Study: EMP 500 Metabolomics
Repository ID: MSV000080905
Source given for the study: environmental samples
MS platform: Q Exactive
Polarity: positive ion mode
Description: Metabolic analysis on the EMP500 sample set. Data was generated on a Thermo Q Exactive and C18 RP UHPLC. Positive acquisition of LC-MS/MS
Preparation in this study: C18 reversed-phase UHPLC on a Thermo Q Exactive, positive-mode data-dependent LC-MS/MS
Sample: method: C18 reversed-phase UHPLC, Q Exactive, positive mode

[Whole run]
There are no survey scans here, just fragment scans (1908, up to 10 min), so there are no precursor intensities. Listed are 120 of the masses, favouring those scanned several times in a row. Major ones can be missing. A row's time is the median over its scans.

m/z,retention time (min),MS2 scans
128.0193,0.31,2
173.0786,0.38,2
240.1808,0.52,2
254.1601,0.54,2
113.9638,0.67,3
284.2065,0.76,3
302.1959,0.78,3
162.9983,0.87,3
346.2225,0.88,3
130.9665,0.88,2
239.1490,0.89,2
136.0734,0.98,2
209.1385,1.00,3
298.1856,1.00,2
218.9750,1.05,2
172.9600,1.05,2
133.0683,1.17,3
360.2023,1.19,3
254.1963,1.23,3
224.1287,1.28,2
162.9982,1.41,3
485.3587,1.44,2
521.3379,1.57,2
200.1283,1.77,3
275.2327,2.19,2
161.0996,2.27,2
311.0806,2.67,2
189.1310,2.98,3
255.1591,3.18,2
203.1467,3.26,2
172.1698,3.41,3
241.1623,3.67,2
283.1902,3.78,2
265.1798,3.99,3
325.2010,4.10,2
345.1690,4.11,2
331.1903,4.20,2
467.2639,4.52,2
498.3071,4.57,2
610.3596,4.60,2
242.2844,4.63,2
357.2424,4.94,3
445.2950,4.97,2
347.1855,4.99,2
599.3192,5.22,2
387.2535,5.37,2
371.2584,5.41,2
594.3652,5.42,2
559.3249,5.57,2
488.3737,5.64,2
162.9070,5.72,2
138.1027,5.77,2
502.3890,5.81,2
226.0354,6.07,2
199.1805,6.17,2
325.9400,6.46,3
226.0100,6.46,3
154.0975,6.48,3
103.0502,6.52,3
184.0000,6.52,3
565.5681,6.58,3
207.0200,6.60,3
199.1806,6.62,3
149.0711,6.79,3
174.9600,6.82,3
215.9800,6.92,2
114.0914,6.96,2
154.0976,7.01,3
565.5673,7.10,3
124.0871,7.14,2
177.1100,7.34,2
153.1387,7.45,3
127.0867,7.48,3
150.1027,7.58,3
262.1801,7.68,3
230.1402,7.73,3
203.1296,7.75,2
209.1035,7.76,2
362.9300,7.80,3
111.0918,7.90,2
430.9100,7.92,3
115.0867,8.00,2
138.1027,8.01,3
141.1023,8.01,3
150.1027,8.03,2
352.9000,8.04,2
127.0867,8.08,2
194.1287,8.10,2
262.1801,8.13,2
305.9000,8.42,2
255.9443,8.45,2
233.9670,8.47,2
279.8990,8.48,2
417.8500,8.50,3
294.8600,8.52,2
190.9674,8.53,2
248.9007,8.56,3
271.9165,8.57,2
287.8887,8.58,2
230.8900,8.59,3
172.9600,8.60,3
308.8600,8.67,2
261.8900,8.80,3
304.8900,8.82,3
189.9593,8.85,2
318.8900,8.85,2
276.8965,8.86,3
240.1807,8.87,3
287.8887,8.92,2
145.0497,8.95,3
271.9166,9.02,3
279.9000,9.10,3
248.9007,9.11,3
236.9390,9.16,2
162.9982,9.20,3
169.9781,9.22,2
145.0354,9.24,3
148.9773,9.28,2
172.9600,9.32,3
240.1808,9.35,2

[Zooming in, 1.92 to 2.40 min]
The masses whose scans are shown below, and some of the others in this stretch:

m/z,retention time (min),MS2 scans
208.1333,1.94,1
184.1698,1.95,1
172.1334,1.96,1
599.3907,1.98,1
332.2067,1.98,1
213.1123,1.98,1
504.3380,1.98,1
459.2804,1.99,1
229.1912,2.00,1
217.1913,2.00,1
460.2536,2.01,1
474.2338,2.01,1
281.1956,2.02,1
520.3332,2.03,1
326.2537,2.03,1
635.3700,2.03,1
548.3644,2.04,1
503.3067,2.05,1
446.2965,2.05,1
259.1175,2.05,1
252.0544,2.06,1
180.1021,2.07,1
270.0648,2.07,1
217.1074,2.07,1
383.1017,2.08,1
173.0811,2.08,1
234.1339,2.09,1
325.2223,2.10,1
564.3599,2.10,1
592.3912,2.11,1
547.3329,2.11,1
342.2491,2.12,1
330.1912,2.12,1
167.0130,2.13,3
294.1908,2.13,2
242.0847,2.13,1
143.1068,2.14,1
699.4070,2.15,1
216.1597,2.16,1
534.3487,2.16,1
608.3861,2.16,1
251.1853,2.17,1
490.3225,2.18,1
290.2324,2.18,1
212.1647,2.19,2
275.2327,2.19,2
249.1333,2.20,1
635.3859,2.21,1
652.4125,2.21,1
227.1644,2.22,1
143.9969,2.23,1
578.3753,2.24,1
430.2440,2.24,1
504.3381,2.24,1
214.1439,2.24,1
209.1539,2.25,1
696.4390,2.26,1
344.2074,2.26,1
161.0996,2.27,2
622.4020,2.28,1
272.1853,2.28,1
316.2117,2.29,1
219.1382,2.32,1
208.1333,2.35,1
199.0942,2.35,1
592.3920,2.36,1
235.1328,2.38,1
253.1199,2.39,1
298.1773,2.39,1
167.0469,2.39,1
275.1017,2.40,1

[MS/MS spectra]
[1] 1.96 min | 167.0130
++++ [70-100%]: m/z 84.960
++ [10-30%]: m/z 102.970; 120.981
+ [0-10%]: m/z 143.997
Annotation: Reads as inorganic or metal-containing ion.

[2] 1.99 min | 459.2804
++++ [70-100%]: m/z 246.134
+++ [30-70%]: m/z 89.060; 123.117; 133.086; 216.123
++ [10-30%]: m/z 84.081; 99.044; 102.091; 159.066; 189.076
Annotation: Low-mass fragments fit 123.117 C9H15+, 89.060 C4H9O2+, 84.081 C5H10N+. No confident formula. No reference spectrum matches.

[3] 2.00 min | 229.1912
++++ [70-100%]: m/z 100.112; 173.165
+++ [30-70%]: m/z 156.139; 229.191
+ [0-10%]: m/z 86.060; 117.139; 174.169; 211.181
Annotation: Likely N-[6-(propanoylamino)hexyl]propanamide, CCC(=O)NCCCCCCNC(=O)CC (C12H24N2O2, [M+H]+). Likely class: Carboxylic acids and derivatives.
Ranked candidates for C12H24N2O2 [M+H]+:
  N-[6-(propanoylamino)hexyl]propanamide, CCC(=O)NCCCCCCNC(=O)CC (0.74)
  something else (0.26)
Assigned peaks:
  m/z 86.060 C4H8NO+
  m/z 100.112 C6H14N+
  m/z 117.139 C6H17N2+
  m/z 156.139 C9H18NO+
  m/z 173.165 C9H21N2O+
  m/z 211.181 C12H23N2O+
  m/z 229.191 C12H25N2O2+ precursor

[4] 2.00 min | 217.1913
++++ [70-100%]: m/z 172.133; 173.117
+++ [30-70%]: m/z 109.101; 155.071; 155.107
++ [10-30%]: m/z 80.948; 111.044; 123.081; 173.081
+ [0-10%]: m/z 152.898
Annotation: Ion formula probably C11H25N2O2+. This scan alone may not settle the call.

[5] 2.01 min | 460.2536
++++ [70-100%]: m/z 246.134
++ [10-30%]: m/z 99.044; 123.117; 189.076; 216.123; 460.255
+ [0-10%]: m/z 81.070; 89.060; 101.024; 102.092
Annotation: C22H38NO9+; most likely C22H37NO9 as [M+H]+. No structure assigned.
Ranked candidates for C22H37NO9 [M+H]+:
  COC(=O)CCC(=O)OC1CC(C)(C)N(CCOC(=O)CCC(=O)OCCO)C(C)(C)C1 (in silico) (0.20)
  something else (0.80)
Assigned peaks:
  m/z 81.070 C6H9+
  m/z 89.060 C4H9O2+
  m/z 99.044 C5H7O2+
  m/z 101.024 C4H5O3+
  m/z 102.092 C5H12NO+
  m/z 123.117 C9H15+
  m/z 189.076 C8H13O5+
  m/z 216.123 C10H18NO4+
  m/z 246.134 C11H20NO5+
  m/z 460.255 C22H38NO9+ precursor

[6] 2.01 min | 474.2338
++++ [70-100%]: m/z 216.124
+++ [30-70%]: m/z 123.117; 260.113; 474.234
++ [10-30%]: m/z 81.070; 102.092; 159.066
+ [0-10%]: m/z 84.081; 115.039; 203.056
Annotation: Ion formula probably C22H36NO10+.
Assigned peaks:
  m/z 81.070 C6H9+
  m/z 84.081 C5H10N+
  m/z 102.092 C5H12NO+
  m/z 115.039 C5H7O3+
  m/z 123.117 C9H15+
  m/z 159.066 C7H11O4+
  m/z 203.056 C8H11O6+
  m/z 216.124 C10H18NO4+
  m/z 260.113 C11H18NO6+
  m/z 474.234 C22H36NO10+ precursor

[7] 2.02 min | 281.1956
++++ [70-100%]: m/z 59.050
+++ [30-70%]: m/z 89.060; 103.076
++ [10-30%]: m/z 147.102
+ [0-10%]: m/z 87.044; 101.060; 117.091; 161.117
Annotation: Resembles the [M+H]+ spectrum of 2,5,8,11,14-Pentaoxahexadecan-16-ol (COCCOCCOCCOCCOCCO, m/z 253.1646); the precursor differs by +C2H4. 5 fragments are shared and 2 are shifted. So [M+H]+ of C13H28O6. The link is tentative.
Assigned peaks:
  m/z 59.050 C3H7O+
  m/z 87.044 C4H7O2+
  m/z 89.060 C4H9O2+
  m/z 103.076 C5H11O2+
  m/z 117.091 C6H13O2+
  m/z 147.102 C7H15O3+
  m/z 161.117 C8H17O3+

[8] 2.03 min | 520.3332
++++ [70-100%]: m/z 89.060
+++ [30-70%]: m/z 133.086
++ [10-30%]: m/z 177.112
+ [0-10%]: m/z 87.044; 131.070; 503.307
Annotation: Level 2: undecaethylene glycol | C22H46O12 | [M+NH4]+ | OCCOCCOCCOCCOCCOCCOCCOCCOCCOCCOCCO.
Assigned peaks:
  m/z 87.044 C4H7O2+
  m/z 89.060 C4H9O2+
  m/z 131.070 C6H11O3+
  m/z 133.086 C6H13O3+
  m/z 177.112 C8H17O4+
  m/z 503.307 C22H47O12+

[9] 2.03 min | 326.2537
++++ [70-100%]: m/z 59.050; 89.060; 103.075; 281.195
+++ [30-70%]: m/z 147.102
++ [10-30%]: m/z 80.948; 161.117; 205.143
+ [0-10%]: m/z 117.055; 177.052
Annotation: Ion formula probably C15H36NO6+.
Assigned peaks:
  m/z 59.050 C3H7O+
  m/z 89.060 C4H9O2+
  m/z 103.075 C5H11O2+
  m/z 117.055 C5H9O3+
  m/z 147.102 C7H15O3+
  m/z 161.117 C8H17O3+
  m/z 281.195 C13H29O6+

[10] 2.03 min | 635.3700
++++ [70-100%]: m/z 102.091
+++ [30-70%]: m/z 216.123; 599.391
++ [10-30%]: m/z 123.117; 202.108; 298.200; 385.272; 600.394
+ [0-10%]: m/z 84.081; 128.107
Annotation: Low-mass fragments fit 123.117 C9H15+, 84.081 C5H10N+. No confident formula. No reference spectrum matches.

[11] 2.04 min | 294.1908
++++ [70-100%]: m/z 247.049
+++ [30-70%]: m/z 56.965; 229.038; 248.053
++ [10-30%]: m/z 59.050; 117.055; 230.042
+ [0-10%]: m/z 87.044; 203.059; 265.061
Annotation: Ion formula probably C13H28NO6+. This scan alone may not settle the call. Much of the strong signal is not assigned to this ion.

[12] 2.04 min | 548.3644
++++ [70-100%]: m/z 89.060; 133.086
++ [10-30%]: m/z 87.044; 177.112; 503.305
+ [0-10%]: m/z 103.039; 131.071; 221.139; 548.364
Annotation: C24H54NO12+; most likely C24H50O12 as [M+NH4]+. No structure assigned.
Ranked candidates for C24H50O12 [M+NH4]+:
  CCOCCOCCOCCOCCOCCOCCOCCOCCOCCOCCOCCO (in silico) (0.13)
  something else (0.87)
Assigned peaks:
  m/z 87.044 C4H7O2+
  m/z 89.060 C4H9O2+
  m/z 103.039 C4H7O3+
  m/z 131.071 C6H11O3+
  m/z 133.086 C6H13O3+
  m/z 177.112 C8H17O4+
  m/z 221.139 C10H21O5+
  m/z 503.305 C22H47O12+
  m/z 548.364 C24H54NO12+ precursor

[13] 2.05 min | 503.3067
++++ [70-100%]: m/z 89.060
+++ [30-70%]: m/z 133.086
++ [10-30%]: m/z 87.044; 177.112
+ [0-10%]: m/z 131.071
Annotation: Appears at about the same time as scan 8, and the two masses fit one molecule, C22H46O12, as [M+NH4]+ there and [M+H]+ here. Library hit: undecaethylene glycol; C22H46O12; [M+H]+; OCCOCCOCCOCCOCCOCCOCCOCCOCCOCCOCCO.
Assigned peaks:
  m/z 87.044 C4H7O2+
  m/z 89.060 C4H9O2+
  m/z 131.071 C6H11O3+
  m/z 133.086 C6H13O3+
  m/z 177.112 C8H17O4+

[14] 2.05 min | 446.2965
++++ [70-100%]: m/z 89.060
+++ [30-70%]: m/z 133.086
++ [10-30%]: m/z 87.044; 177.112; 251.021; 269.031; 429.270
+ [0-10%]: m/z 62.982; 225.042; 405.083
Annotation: C19H44NO10+; most likely C19H40O10 as [M+NH4]+. No structure assigned.
Ranked candidates for C19H40O10 [M+NH4]+:
  nonaethylene glycol monomethyl ether, COCCOCCOCCOCCOCCOCCOCCOCCOCCO (0.29)
  something else (0.71)
Assigned peaks:
  m/z 87.044 C4H7O2+
  m/z 89.060 C4H9O2+
  m/z 133.086 C6H13O3+
  m/z 177.112 C8H17O4+
  m/z 429.270 C19H41O10+

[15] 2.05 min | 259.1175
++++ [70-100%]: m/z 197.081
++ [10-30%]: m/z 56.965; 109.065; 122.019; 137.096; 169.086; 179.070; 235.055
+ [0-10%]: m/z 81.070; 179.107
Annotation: Ion formula probably C12H19O6+. Another ion of the same compound would help confirm this.
Assigned peaks:
  m/z 81.070 C6H9+
  m/z 109.065 C7H9O+
  m/z 137.096 C9H13O+
  m/z 169.086 C9H13O3+
  m/z 179.070 C10H11O3+
  m/z 179.107 C11H15O2+
  m/z 197.081 C10H13O4+

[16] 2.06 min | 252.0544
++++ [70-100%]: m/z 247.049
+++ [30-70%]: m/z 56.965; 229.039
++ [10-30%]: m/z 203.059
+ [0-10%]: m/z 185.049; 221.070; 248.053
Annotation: Probably not a sample metabolite as such: calcium adduct ion, CaC10H14NO4+.

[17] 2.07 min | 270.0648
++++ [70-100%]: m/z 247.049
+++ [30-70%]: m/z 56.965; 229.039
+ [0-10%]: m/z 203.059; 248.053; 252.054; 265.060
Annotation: Probably not a sample metabolite as such: calcium adduct ion, CaC10H16NO5+.

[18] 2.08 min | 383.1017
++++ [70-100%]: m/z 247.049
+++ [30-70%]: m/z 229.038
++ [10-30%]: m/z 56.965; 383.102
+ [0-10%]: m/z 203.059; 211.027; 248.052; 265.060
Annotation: Tentative formulas, best first: C15H19N4O6S+, score 0.41. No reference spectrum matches.

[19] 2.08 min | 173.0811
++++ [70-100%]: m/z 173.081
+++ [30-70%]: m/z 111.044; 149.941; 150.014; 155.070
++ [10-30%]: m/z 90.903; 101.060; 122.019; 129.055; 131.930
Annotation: Ion formula C8H13O4+; adduct and structure open. Possibly formed in the source.

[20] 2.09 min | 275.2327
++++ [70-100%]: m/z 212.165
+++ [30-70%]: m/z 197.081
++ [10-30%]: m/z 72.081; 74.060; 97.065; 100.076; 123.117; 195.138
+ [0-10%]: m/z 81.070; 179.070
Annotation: Low-mass fragments fit 123.117 C9H15+, 100.076 C5H10NO+, 74.060 C3H8NO+, 72.081 C4H10N+. No confident formula. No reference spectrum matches.

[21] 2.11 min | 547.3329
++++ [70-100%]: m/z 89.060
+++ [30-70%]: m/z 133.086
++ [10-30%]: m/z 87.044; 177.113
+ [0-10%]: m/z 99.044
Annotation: Likely dodecaethylene glycol, OCCOCCOCCOCCOCCOCCOCCOCCOCCOCCOCCOCCO (C24H50O13, [M+H]+). Likely class: Organooxygen compounds.
Ranked candidates for C24H50O13 [M+H]+:
  dodecaethylene glycol, OCCOCCOCCOCCOCCOCCOCCOCCOCCOCCOCCOCCO (0.83)
  something else (0.17)
Assigned peaks:
  m/z 87.044 C4H7O2+
  m/z 89.060 C4H9O2+
  m/z 99.044 C5H7O2+
  m/z 133.086 C6H13O3+
  m/z 177.113 C8H17O4+

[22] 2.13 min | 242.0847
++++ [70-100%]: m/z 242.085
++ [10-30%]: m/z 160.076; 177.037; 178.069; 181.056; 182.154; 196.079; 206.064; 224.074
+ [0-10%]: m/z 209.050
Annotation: Ion formula probably C11H16NO3S+.
Assigned peaks:
  m/z 160.076 C10H10NO+
  m/z 177.037 C10H9OS+
  m/z 178.069 C10H12NS+
  m/z 181.056 C9H11NOS+•
  m/z 196.079 C10H14NOS+
  m/z 206.064 C11H12NOS+
  m/z 209.050 C10H11NO2S+•
  m/z 224.074 C11H14NO2S+
  m/z 242.085 C11H16NO3S+ precursor

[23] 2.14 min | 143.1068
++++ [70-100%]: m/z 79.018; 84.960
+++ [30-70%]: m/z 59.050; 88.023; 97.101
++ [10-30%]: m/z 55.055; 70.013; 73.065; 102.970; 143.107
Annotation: C8H15O2+; most likely C8H14O2 as [M+H]+. No structure assigned. Much of the strong signal is not assigned to this ion.

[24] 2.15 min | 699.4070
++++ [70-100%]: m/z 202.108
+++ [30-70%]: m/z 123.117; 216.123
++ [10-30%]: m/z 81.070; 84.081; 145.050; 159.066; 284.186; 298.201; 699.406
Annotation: Ion formula probably C36H55N6O8+. Another ion of the same compound would help confirm this.
Assigned peaks:
  m/z 81.070 C6H9+
  m/z 84.081 C5H10N+
  m/z 123.117 C9H15+
  m/z 145.050 C6H9O4+
  m/z 159.066 C7H11O4+
  m/z 202.108 C9H16NO4+
  m/z 699.406 C36H55N6O8+ precursor

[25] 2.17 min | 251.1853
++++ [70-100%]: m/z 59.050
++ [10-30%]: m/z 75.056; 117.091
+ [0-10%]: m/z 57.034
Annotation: [M+H]+ of C12H26O5; best candidate, uncertain: Tetrapropylene glycol, CC(O)COC(C)COC(C)COC(C)CO.
Ranked candidates for C12H26O5 [M+H]+:
  Tetrapropylene glycol, CC(O)COC(C)COC(C)COC(C)CO (0.52)
  CC(O)COCC(C)OC(C)COCC(C)O (0.07)
  1-[2-[2-(2-hydroxypropoxy)propoxy]propoxy]propan-2-ol, CC(O)COCC(C)OCC(C)OCC(C)O (0.06)
  3-[3-[3-(3-hydroxypropoxy)propoxy]propoxy]propan-1-ol, OCCCOCCCOCCCOCCCO (0.04)
  something else (0.31)
Assigned peaks:
  m/z 57.034 C3H5O+
  m/z 59.050 C3H7O+
  m/z 117.091 C6H13O2+

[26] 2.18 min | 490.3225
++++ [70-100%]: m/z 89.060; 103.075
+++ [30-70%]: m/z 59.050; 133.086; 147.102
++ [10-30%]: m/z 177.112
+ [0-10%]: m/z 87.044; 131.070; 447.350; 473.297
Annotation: Likely COCCOCCOCCOCCOCCOCCOCCOCCOCCOCCO (C21H44O11, [M+NH4]+).
Ranked candidates for C21H44O11 [M+NH4]+:
  COCCOCCOCCOCCOCCOCCOCCOCCOCCOCCO (0.73)
  something else (0.27)
Assigned peaks:
  m/z 59.050 C3H7O+
  m/z 87.044 C4H7O2+
  m/z 89.060 C4H9O2+
  m/z 103.075 C5H11O2+
  m/z 133.086 C6H13O3+
  m/z 147.102 C7H15O3+
  m/z 177.112 C8H17O4+
  m/z 473.297 C21H45O11+

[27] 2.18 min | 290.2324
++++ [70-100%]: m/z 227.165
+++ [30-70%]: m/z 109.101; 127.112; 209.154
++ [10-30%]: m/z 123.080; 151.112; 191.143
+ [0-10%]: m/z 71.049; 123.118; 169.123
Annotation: Ion formula probably C15H32NO4+.
Assigned peaks:
  m/z 71.049 C4H7O+
  m/z 109.101 C8H13+
  m/z 123.080 C8H11O+
  m/z 123.118 C9H15+
  m/z 127.112 C8H15O+
  m/z 151.112 C10H15O+
  m/z 191.143 C13H19O+
  m/z 209.154 C13H21O2+
  m/z 227.165 C13H23O3+

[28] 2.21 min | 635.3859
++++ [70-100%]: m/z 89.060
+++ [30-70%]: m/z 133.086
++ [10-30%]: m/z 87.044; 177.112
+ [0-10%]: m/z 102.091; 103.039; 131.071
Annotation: Likely HO-PEG14-OH, OCCOCCOCCOCCOCCOCCOCCOCCOCCOCCOCCOCCOCCOCCO (C28H58O15, [M+H]+). Likely class: Organooxygen compounds.
Ranked candidates for C28H58O15 [M+H]+:
  HO-PEG14-OH, OCCOCCOCCOCCOCCOCCOCCOCCOCCOCCOCCOCCOCCOCCO (0.82)
  something else (0.18)
Assigned peaks:
  m/z 87.044 C4H7O2+
  m/z 89.060 C4H9O2+
  m/z 103.039 C4H7O3+
  m/z 133.086 C6H13O3+
  m/z 177.112 C8H17O4+

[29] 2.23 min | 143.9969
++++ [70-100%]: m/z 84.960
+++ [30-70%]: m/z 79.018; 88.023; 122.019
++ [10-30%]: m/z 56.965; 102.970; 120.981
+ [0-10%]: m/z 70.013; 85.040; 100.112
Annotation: Low-mass fragments fit 79.018 C5H3O+. No confident formula. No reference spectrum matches.

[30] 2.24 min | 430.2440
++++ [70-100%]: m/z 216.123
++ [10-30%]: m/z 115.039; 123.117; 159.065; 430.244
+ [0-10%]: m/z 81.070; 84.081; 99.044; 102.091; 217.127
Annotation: Likely COC(=O)CCC(=O)OCCN1C(C)(C)CC(OC(=O)CCC(=O)OC)CC1(C)C (C21H35NO8, [M+H]+).
Ranked candidates for C21H35NO8 [M+H]+:
  COC(=O)CCC(=O)OCCN1C(C)(C)CC(OC(=O)CCC(=O)OC)CC1(C)C (0.78)
  something else (0.22)
Assigned peaks:
  m/z 81.070 C6H9+
  m/z 84.081 C5H10N+ tetrahydropyridinium (piperidine type)
  m/z 99.044 C5H7O2+
  m/z 102.091 C5H12NO+
  m/z 115.039 C5H7O3+
  m/z 123.117 C9H15+
  m/z 159.065 C7H11O4+
  m/z 216.123 C10H18NO4+
  m/z 430.244 C21H36NO8+ precursor

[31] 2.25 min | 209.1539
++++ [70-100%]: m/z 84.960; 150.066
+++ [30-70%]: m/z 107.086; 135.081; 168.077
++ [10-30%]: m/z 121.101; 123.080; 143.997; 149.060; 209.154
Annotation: Ion formula probably C13H21O2+.

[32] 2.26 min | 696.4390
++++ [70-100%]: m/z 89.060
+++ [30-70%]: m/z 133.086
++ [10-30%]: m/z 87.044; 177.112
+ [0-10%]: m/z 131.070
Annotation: Likely HO-PEG15-OH, OCCOCCOCCOCCOCCOCCOCCOCCOCCOCCOCCOCCOCCOCCOCCO (C30H62O16, [M+NH4]+).
Ranked candidates for C30H62O16 [M+NH4]+:
  HO-PEG15-OH, OCCOCCOCCOCCOCCOCCOCCOCCOCCOCCOCCOCCOCCOCCOCCO (0.89)
  something else (0.11)
Assigned peaks:
  m/z 87.044 C4H7O2+
  m/z 89.060 C4H9O2+
  m/z 131.070 C6H11O3+
  m/z 133.086 C6H13O3+
  m/z 177.112 C8H17O4+

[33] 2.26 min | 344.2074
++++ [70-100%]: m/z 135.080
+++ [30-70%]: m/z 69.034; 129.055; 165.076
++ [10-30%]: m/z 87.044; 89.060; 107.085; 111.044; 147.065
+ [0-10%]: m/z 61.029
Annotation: Ion formula probably C17H30NO6+.
Assigned peaks:
  m/z 61.029 C2H5O2+
  m/z 69.034 C4H5O+
  m/z 87.044 C4H7O2+
  m/z 89.060 C4H9O2+
  m/z 107.085 C8H11+
  m/z 111.044 C6H7O2+
  m/z 129.055 C6H9O3+
  m/z 135.080 C9H11O+
  m/z 147.065 C6H11O4+
  m/z 165.076 C6H13O5+

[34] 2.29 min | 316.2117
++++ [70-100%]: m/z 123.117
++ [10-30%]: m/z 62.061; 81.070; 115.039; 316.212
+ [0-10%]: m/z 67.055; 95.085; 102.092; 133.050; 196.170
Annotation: C16H30NO5+; most likely C16H29NO5 as [M+H]+. No structure assigned.
Ranked candidates for C16H29NO5 [M+H]+:
  COC(=O)CCC(=O)OC1CC(C)(C)N(CCO)C(C)(C)C1 (in silico) (0.16)
  COC(=O)CCC(=O)OCCN1C(C)(C)CC(O)CC1(C)C (0.06)
  something else (0.78)
Assigned peaks:
  m/z 62.061 C2H8NO+
  m/z 67.055 C5H7+
  m/z 81.070 C6H9+
  m/z 95.085 C7H11+
  m/z 102.092 C5H12NO+
  m/z 115.039 C5H7O3+
  m/z 123.117 C9H15+
  m/z 133.050 C5H9O4+
  m/z 196.170 C12H22NO+
  m/z 316.212 C16H30NO5+ precursor

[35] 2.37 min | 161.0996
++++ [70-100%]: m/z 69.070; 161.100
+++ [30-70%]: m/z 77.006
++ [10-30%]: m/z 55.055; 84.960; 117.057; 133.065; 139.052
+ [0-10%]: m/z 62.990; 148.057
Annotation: C8H17OS+; most likely C8H16OS as [M+H]+. No structure assigned.
Ranked candidates for C8H16OS [M+H]+:
  1-sulfinyloctane, CCCCCCCC=S=O (0.22)
  3-butyl-1-oxido-2,3,4,5-tetrahydrothiophen-1-ium, CCCCC1CC[S+]([O-])C1 (0.04)
  2,4,6-trimethylthiane 1-oxide, CC1CC(C)S(=O)C(C)C1 (0.04)
  something else (0.70)
Assigned peaks:
  m/z 55.055 C4H7+
  m/z 62.990 CH3OS+
  m/z 69.070 C5H9+
  m/z 77.006 C2H5OS+
  m/z 161.100 C8H17OS+ precursor

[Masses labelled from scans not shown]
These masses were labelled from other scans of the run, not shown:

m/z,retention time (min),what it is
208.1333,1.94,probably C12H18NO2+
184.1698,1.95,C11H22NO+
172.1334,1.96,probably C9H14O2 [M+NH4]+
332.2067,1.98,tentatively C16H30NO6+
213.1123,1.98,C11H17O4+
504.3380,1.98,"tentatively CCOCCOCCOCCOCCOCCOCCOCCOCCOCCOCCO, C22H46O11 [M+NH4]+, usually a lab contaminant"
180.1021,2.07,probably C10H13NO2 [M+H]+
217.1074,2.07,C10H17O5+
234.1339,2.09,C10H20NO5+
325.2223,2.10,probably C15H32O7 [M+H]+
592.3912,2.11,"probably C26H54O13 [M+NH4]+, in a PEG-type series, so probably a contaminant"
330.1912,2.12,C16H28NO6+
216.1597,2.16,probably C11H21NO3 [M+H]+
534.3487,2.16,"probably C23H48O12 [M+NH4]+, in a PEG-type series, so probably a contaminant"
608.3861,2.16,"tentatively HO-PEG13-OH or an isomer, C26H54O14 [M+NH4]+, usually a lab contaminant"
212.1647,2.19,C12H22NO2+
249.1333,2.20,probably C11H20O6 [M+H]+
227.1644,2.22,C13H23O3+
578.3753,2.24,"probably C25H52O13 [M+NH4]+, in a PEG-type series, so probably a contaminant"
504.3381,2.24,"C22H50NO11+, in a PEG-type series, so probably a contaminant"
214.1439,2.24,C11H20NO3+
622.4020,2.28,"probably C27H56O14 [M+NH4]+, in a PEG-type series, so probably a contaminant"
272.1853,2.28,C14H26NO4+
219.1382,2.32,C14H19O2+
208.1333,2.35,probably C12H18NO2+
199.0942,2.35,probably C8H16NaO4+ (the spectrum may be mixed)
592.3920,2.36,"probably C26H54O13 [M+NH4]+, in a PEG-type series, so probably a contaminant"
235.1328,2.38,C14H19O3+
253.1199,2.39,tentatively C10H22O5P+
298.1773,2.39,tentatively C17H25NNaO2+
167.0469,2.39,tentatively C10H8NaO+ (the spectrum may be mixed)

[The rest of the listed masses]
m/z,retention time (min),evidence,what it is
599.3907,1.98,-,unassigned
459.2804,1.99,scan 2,unassigned
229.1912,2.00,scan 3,"likely N-[6-(propanoylamino)hexyl]propanamide, C12H24N2O2 [M+H]+"
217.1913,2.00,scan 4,tentatively C11H25N2O2+
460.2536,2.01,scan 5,probably C22H37NO9 [M+H]+
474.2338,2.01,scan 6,tentatively C22H36NO10+
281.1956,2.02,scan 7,probably C13H28O6 [M+H]+
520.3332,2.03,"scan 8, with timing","probably [M+NH4]+ of the molecule that gives 503.3067 (putatively undecaethylene glycol), usually a lab contaminant"
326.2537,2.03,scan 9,tentatively C15H36NO6+
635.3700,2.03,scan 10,unassigned
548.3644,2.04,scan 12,"probably C24H50O12 [M+NH4]+, in a PEG-type series, so probably a contaminant"
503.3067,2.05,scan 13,"putatively undecaethylene glycol, C22H46O12 [M+H]+, usually a lab contaminant"
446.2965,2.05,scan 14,"probably C19H40O10 [M+NH4]+, in a PEG-type series, so probably a contaminant"
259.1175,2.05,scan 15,tentatively C12H19O6+
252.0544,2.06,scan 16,probably a calcium adduct ion
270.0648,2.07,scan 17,probably a calcium adduct ion
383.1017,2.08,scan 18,unassigned
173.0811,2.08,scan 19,probably C8H13O4+
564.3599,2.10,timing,"probably [M+NH4]+ of the molecule that gives 547.3329 (likely dodecaethylene glycol), usually a lab contaminant"
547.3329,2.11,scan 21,"likely dodecaethylene glycol, C24H50O13 [M+H]+, usually a lab contaminant"
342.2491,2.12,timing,probably [M+NH4]+ of the molecule that gives 325.2223 (C15H32O7)
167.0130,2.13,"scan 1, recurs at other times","probably an inorganic or metal-containing ion (perhaps background, or a peak's tail)"
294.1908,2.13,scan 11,tentatively C13H28NO6+ (the spectrum may be mixed)
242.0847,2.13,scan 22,tentatively C11H16NO3S+
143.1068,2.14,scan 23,probably C8H14O2 [M+H]+ (the spectrum may be mixed)
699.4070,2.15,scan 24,tentatively C36H55N6O8+
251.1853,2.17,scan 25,"tentatively Tetrapropylene glycol, C12H26O5 [M+H]+, usually a lab contaminant"
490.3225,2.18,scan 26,"likely COCCOCCOCCOCCOCCOCCOCCOCCOCCOCCO, C21H44O11 [M+NH4]+, usually a lab contaminant"
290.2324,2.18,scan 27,tentatively C15H32NO4+
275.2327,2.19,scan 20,unassigned
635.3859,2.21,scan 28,"likely HO-PEG14-OH, C28H58O15 [M+H]+, usually a lab contaminant"
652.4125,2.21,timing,"probably [M+NH4]+ of the molecule that gives 635.3859 (likely HO-PEG14-OH), usually a lab contaminant"
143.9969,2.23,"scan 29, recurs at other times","unassigned (perhaps background, or a peak's tail)"
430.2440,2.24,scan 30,"likely COC(=O)CCC(=O)OCCN1C(C)(C)CC(OC(=O)CCC(=O)OC)CC1(C)C, C21H35NO8 [M+H]+, usually a lab contaminant"
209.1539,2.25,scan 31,tentatively C13H21O2+
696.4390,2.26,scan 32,"likely HO-PEG15-OH, C30H62O16 [M+NH4]+, usually a lab contaminant"
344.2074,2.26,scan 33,tentatively C17H30NO6+
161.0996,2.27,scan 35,probably C8H16OS [M+H]+
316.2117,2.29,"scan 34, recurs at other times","probably C16H29NO5 [M+H]+ (perhaps background, or a peak's tail)"
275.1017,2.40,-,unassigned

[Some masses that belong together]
- At 2.05 min, 2 masses probably come from one molecule, putatively undecaethylene glycol (C22H46O12), usually a lab contaminant: 503.3067 [M+H]+ and 520.3332 [M+NH4]+.
- At 2.10 min, 2 masses probably come from one molecule, C15H32O7: 325.2223 [M+H]+ and 342.2491 [M+NH4]+.
- At 2.11 min, 2 masses probably come from one molecule, likely dodecaethylene glycol (C24H50O13), usually a lab contaminant: 547.3329 [M+H]+ and 564.3599 [M+NH4]+.
- At 2.21 min, 2 masses probably come from one molecule, likely HO-PEG14-OH (C28H58O15), usually a lab contaminant: 635.3859 [M+H]+ and 652.4125 [M+NH4]+.